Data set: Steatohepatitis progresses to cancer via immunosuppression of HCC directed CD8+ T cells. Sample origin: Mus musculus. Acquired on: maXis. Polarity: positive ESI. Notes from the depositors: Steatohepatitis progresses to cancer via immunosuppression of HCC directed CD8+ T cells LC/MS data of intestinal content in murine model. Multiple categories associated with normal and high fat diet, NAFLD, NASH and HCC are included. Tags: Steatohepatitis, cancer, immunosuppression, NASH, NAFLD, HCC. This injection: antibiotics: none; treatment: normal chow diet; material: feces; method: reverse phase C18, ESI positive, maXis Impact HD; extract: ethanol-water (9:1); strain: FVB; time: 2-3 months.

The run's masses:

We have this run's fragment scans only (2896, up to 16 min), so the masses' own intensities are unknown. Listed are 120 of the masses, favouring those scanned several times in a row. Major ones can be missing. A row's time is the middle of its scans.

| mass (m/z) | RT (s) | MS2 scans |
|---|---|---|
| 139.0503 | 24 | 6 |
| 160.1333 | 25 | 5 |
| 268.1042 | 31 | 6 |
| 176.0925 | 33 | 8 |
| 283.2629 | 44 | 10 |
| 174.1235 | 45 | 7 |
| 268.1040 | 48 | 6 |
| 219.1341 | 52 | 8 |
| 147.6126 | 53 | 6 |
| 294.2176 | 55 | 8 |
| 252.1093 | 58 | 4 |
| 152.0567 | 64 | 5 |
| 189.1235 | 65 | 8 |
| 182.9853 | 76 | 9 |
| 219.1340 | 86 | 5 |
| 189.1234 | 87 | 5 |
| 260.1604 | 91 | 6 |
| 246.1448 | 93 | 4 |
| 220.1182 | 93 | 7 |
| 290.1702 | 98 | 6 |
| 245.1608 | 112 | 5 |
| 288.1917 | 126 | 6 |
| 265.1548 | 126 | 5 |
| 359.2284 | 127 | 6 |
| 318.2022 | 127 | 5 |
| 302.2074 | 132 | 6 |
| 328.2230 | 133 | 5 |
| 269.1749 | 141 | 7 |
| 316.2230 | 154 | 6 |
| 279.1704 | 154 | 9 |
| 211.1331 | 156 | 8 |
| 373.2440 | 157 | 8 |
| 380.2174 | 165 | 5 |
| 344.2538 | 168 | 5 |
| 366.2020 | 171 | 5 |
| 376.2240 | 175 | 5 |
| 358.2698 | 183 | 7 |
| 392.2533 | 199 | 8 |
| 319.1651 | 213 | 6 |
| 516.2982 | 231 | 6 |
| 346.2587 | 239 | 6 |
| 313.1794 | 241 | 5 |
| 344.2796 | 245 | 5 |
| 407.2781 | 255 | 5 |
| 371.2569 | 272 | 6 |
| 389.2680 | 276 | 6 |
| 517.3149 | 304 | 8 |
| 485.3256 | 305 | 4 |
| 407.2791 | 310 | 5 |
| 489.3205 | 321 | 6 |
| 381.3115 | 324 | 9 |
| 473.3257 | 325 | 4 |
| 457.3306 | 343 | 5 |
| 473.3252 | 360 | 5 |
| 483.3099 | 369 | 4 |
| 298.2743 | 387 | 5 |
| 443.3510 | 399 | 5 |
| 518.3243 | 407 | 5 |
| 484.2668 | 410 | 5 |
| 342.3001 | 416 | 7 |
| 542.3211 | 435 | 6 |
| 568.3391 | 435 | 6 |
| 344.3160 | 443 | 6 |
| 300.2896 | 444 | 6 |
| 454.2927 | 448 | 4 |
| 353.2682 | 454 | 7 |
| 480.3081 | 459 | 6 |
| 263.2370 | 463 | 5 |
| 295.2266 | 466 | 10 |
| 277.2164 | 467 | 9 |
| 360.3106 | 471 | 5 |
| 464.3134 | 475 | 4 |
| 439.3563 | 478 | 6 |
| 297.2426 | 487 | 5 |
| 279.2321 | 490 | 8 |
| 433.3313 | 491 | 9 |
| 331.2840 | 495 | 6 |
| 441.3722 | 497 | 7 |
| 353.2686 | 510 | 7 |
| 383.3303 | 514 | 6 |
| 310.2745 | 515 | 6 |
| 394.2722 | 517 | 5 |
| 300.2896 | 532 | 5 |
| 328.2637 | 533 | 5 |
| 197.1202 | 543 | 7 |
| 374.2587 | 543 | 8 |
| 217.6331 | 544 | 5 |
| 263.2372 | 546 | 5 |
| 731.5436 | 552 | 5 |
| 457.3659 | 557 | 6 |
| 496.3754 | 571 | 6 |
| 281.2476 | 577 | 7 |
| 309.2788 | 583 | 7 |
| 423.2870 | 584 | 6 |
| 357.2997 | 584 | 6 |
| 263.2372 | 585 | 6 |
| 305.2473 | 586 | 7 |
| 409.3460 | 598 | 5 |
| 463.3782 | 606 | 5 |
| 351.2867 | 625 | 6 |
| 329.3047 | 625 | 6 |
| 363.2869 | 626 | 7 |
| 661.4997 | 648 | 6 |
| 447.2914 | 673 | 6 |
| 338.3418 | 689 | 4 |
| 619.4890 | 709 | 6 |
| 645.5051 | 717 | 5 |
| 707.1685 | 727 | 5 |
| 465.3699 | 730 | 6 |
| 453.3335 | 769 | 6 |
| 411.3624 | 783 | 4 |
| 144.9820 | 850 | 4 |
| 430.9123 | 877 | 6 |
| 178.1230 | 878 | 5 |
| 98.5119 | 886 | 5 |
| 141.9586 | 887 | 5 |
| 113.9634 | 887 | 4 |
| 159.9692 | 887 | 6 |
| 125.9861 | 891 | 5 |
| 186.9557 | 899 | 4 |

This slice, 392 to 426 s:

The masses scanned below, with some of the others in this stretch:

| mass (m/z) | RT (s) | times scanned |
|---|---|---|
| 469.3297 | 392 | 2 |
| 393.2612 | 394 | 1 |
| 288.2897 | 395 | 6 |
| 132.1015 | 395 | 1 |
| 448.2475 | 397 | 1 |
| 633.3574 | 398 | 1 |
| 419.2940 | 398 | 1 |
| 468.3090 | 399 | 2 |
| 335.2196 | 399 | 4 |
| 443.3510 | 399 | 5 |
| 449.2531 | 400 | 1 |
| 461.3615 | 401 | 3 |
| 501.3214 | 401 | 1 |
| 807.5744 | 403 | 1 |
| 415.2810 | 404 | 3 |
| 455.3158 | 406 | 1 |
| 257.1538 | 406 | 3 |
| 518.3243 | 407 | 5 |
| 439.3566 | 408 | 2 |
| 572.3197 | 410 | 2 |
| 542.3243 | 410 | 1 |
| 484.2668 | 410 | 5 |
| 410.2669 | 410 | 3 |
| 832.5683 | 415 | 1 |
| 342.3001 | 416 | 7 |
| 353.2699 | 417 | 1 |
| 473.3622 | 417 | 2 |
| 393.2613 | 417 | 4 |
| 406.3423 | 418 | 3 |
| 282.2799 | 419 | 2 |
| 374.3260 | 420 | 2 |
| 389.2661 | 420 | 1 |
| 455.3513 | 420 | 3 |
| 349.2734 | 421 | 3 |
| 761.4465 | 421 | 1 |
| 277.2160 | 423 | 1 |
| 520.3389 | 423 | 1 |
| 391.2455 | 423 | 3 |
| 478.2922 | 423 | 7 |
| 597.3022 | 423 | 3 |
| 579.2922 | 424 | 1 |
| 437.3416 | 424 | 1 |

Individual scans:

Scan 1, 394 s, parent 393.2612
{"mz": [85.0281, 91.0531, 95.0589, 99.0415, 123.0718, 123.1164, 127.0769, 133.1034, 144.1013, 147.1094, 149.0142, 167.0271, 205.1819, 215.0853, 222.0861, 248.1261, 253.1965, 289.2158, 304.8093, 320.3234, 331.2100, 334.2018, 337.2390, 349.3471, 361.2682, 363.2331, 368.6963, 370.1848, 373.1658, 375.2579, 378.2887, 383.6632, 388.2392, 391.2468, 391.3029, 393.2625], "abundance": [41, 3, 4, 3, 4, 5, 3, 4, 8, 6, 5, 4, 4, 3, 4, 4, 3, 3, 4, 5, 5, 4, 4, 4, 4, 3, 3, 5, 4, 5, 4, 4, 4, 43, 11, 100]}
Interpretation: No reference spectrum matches. Formula: undetermined. Low-mass fragments fit 123.1164 C9H15+, 85.0281 C4H5O2+.

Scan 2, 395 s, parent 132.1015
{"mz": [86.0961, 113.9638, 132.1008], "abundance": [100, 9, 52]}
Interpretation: C6H14NO2+; most likely C6H13NO2 as [M+H]+. No structure assigned. Estimated probability 0.99. Likely class: Carboxylic acids and derivatives.
Assigned peaks:
- 132.1008 C6H14NO2+ (precursor)
- 86.0961 C5H12N+
Candidates for C6H13NO2 [M+H]+, with the chance of each:
- Leucine, CC(C)CC(N)C(=O)O 0.23
- Isoleucine, CCC(C)C(N)C(=O)O 0.10
- something else 0.67

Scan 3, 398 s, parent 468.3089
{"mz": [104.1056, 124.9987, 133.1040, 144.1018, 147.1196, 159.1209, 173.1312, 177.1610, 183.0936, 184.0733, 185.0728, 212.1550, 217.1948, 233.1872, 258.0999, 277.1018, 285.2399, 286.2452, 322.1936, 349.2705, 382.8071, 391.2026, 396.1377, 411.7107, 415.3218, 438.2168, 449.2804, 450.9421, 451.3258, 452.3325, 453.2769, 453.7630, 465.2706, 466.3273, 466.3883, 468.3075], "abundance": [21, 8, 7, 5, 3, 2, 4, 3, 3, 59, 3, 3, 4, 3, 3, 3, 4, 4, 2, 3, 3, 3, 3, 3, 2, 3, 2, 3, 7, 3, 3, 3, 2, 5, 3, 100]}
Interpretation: [M+H]+ of LPC 14:0, C22H46NO7P (rule-based lipid annotation). The spectrum gives chain length, not branching or attachment site.
Assigned peaks:
- 468.3075 C22H47NO7P+ (precursor)
- 217.1948 C16H25+
- 184.0733 C5H15NO4P+
- 144.1018 C7H14NO2+

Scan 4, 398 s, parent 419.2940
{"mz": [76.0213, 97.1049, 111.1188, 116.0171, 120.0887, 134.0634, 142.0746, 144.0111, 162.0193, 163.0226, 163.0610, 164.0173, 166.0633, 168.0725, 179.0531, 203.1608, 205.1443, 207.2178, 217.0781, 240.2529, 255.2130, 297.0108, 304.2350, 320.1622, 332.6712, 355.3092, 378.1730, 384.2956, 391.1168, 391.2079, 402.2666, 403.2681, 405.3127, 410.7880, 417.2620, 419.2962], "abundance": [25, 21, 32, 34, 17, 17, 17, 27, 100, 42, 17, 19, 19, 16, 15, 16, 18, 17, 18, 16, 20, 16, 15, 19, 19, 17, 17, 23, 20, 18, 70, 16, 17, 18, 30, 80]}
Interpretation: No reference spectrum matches. Formula: undetermined. Neutral losses: NH3 to 402.2666.

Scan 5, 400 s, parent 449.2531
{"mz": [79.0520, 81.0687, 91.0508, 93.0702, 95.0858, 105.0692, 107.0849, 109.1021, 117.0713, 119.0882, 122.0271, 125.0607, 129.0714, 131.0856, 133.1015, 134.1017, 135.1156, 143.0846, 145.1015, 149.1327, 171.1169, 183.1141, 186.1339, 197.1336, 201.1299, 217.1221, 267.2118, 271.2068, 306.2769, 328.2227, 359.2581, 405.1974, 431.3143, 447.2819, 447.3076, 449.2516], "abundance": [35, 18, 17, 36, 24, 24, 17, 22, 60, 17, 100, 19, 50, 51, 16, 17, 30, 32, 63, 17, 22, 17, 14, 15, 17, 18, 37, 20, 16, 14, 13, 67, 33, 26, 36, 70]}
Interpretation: Tentative composition C25H37O7+.

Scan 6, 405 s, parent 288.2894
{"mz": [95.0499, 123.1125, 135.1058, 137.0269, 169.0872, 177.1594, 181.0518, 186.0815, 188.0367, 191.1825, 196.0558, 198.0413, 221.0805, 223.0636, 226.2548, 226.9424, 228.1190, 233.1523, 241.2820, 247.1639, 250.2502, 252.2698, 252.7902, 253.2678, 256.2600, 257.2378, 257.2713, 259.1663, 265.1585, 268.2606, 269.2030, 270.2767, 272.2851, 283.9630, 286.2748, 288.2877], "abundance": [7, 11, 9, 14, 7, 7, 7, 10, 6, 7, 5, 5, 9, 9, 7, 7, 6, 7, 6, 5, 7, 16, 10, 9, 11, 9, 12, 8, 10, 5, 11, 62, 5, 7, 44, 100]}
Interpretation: Tentative composition C17H38NO2+.

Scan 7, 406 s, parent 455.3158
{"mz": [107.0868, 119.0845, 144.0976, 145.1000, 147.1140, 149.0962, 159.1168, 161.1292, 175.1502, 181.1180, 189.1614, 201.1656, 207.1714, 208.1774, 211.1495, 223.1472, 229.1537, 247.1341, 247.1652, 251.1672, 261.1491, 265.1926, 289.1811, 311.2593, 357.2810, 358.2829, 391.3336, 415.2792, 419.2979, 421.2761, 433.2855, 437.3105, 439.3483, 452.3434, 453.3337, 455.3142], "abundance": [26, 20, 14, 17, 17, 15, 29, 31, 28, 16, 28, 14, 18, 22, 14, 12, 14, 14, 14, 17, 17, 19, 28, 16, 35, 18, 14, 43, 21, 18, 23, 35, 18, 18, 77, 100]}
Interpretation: Tentative composition C29H43O4+.

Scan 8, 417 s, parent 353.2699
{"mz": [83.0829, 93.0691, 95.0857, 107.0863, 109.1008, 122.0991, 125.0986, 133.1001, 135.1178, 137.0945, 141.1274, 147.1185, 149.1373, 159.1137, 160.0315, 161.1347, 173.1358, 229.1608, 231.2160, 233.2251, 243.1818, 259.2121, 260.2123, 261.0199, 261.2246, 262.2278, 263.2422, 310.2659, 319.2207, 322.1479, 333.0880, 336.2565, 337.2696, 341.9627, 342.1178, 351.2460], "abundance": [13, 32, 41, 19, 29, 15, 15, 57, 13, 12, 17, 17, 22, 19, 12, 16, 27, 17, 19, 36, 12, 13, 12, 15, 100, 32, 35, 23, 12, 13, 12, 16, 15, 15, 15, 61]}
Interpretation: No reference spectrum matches. Formula: undetermined. Low-mass fragments fit 109.1008 C8H13+, 107.0863 C8H11+, 95.0857 C7H11+, 93.0691 C7H9+.

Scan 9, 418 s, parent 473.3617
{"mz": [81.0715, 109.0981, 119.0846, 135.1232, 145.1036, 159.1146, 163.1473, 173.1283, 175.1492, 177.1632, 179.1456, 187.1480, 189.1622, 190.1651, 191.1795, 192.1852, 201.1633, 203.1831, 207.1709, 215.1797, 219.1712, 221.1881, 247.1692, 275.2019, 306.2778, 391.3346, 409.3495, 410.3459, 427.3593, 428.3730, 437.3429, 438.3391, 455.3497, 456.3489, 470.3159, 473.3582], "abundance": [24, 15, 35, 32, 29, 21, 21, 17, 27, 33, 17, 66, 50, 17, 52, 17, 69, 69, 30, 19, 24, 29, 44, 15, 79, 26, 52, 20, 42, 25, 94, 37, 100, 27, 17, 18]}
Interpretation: Composition C30H49O4+; not identified further.

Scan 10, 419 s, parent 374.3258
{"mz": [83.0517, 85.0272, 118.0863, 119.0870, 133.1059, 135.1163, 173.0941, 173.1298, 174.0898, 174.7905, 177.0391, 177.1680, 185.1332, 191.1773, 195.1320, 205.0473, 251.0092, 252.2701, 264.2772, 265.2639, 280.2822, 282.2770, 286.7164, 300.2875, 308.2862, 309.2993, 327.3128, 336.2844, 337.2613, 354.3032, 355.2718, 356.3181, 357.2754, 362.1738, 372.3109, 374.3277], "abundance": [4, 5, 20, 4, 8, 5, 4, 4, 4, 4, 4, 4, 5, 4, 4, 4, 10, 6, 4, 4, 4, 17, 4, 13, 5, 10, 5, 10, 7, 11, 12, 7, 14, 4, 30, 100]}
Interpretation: Tentative composition C21H44NO4+.

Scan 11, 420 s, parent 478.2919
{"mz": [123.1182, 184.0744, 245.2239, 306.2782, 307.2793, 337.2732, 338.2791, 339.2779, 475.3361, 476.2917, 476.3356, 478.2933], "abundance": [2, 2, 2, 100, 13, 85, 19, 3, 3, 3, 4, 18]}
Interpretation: LPE 18:2, C23H44NO7P, [M+H]+; lysophosphatidylethanolamine by its class-specific fragments.
Assigned peaks:
- 478.2933 C23H45NO7P+ (precursor)
- 337.2732 C21H37O3+
- 306.2782 C20H36NO+

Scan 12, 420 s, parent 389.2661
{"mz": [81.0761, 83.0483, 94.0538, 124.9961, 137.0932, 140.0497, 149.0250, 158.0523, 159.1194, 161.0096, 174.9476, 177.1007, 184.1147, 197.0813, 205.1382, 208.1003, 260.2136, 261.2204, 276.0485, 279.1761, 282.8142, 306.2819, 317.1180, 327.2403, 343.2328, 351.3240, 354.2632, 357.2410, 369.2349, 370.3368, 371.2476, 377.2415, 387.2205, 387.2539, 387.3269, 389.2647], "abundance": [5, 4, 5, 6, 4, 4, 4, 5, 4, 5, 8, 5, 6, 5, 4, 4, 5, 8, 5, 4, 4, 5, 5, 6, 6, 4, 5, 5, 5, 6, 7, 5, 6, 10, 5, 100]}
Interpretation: Tentative composition C22H38NaO4+. Another ion of the same compound would help confirm this.

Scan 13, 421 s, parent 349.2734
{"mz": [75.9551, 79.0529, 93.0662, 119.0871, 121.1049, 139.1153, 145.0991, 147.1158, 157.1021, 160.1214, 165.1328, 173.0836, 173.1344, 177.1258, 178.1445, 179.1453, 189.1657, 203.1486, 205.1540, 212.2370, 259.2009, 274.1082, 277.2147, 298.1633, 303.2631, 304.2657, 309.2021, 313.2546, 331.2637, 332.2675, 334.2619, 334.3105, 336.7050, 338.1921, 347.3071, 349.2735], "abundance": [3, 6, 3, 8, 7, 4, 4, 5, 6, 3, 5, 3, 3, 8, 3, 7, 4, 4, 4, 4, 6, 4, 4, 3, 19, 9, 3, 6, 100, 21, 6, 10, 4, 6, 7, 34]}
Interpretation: Composition C22H37O3+; not identified further. Estimated probability 0.98.
Assigned peaks:
- 349.2735 C22H37O3+ (precursor)
- 331.2637 C22H35O2+
- 277.2147 C18H29O2+
- 157.1021 C12H13+
- 147.1158 C11H15+

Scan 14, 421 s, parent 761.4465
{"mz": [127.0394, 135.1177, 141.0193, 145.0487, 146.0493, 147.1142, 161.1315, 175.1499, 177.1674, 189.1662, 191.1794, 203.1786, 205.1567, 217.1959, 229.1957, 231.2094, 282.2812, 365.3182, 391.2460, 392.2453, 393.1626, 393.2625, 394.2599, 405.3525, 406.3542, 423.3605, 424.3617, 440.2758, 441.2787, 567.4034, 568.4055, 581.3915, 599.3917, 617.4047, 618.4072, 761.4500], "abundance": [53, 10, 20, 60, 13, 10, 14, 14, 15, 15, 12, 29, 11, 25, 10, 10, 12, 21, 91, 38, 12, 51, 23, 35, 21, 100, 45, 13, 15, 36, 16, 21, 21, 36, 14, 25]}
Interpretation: Tentative composition C42H65O12+. Estimated probability 0.51.
Assigned peaks:
- 761.4500 C42H65O12+ (precursor)
- 617.4047 C36H57O8+
- 599.3917 C36H55O7+
- 581.3915 C29H57O11+
- 567.4034 C36H55O5+
- 440.2758 C24H40O7+•
- 423.3605 C30H47O+
- 405.3525 C30H45+
- 393.2625 C23H37O5+
- 393.1626 C31H21+
- 391.2460 C23H35O5+
- 365.3182 C27H41+
- 231.2094 C17H27+
- 229.1957 C17H25+
- 217.1959 C16H25+
- 203.1786 C15H23+
- 191.1794 C14H23+
- 161.1315 C12H17+
- 145.0487 C6H9O4+
- 135.1177 C10H15+
- 127.0394 C6H7O3+

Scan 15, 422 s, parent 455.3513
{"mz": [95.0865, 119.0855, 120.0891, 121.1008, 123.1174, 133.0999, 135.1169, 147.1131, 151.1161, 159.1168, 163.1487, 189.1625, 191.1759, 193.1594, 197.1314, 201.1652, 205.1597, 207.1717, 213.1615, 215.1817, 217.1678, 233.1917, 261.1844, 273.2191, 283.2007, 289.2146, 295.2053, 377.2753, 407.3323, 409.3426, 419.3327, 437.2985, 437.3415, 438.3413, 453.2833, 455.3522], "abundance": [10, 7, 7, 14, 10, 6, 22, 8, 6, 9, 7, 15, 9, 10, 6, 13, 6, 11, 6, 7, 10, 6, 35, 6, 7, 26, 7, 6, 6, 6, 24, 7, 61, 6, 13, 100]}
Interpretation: Composition C30H47O3+; not identified further. Estimated probability 1.00. Likely class: Prenol lipids.
Assigned peaks:
- 455.3522 C30H47O3+ (precursor)
- 437.3415 C30H45O2+
- 419.3327 C30H43O+
- 407.3323 C29H43O+
- 295.2053 C21H27O+
- 289.2146 C19H29O2+
- 261.1844 C17H25O2+
- 205.1597 C14H21O+
- 197.1314 C15H17+
- 193.1594 C13H21O+
- 163.1487 C12H19+
- 159.1168 C12H15+
- 135.1169 C10H15+
- 123.1174 C9H15+
- 121.1008 C9H13+
- 119.0855 C9H11+

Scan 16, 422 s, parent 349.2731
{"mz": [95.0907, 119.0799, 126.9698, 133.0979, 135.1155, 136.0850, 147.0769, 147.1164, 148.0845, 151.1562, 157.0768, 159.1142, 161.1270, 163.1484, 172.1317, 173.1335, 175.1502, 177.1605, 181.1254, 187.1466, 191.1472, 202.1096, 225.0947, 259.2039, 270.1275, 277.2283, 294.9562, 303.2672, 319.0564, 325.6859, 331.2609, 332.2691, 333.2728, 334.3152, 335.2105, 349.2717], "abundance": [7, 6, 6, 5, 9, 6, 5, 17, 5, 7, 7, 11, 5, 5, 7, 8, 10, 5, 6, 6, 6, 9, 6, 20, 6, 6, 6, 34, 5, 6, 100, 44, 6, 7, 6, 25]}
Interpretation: Tentative composition C22H37O3+.

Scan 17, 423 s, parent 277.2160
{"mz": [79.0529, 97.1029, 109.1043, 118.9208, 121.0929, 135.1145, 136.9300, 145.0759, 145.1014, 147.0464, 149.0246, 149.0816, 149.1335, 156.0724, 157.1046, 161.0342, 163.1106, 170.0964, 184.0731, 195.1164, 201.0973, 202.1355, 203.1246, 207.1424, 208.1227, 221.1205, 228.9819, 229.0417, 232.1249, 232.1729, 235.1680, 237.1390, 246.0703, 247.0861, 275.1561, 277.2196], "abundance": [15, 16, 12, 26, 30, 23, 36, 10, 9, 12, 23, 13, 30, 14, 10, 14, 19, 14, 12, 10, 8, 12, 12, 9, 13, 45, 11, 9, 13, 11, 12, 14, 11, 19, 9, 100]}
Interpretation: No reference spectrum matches. Formula: undetermined. Neutral losses: C3H6 to 235.1680. Low-mass fragments fit 145.1014 C11H13+.

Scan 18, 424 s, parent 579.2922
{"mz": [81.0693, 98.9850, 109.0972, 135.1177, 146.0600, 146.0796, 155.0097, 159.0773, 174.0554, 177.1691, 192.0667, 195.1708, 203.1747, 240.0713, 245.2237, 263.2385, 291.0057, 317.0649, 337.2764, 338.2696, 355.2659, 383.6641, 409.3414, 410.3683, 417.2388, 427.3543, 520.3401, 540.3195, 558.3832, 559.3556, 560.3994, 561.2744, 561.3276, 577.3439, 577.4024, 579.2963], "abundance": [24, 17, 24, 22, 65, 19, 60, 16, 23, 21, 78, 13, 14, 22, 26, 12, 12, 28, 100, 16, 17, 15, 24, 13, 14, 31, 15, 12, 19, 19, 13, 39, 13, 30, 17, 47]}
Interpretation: Tentative composition C27H48O11P+. Another ion of the same compound would help confirm this. Some main peaks are unassigned, so the spectrum may be mixed.

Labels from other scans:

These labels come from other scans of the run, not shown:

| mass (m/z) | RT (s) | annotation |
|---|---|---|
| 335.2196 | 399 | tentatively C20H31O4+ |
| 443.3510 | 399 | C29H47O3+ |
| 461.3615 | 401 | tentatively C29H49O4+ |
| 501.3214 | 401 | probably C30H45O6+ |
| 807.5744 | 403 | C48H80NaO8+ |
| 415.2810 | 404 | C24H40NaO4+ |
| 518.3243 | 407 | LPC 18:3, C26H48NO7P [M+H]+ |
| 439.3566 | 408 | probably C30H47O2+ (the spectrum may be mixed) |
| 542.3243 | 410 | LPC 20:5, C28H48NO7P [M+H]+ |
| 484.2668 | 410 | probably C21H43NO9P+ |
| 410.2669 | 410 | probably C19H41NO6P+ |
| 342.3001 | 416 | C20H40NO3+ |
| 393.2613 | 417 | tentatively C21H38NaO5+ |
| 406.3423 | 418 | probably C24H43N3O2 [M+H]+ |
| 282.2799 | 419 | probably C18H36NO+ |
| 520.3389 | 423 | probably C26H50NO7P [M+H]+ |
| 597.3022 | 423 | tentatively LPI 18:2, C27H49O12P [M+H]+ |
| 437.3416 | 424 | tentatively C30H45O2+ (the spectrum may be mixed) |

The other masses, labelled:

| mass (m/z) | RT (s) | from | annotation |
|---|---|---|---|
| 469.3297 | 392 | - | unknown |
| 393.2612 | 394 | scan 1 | unknown |
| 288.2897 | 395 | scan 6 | tentatively C17H38NO2+ |
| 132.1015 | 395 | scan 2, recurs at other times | probably C6H13NO2 [M+H]+ (perhaps background, or a peak's tail) |
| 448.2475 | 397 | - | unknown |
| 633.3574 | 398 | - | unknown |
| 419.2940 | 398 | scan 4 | unknown |
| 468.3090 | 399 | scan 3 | LPC 14:0, C22H46NO7P [M+H]+ |
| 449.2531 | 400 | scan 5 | tentatively C25H37O7+ |
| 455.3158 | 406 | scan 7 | tentatively C29H43O4+ |
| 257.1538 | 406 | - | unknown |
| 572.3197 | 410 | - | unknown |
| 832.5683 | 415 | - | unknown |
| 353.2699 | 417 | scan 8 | unknown |
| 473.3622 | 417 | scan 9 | probably C30H49O4+ |
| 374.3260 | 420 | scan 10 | tentatively C21H44NO4+ |
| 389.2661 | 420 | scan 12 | tentatively C22H38NaO4+ |
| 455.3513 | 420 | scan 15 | C30H47O3+ |
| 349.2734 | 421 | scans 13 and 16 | C22H37O3+ |
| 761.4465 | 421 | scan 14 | tentatively C42H65O12+ |
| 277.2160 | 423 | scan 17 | unknown |
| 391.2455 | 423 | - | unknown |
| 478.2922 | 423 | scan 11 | LPE 18:2, C23H44NO7P [M+H]+ |
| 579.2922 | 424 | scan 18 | tentatively C27H48O11P+ (the spectrum may be mixed) |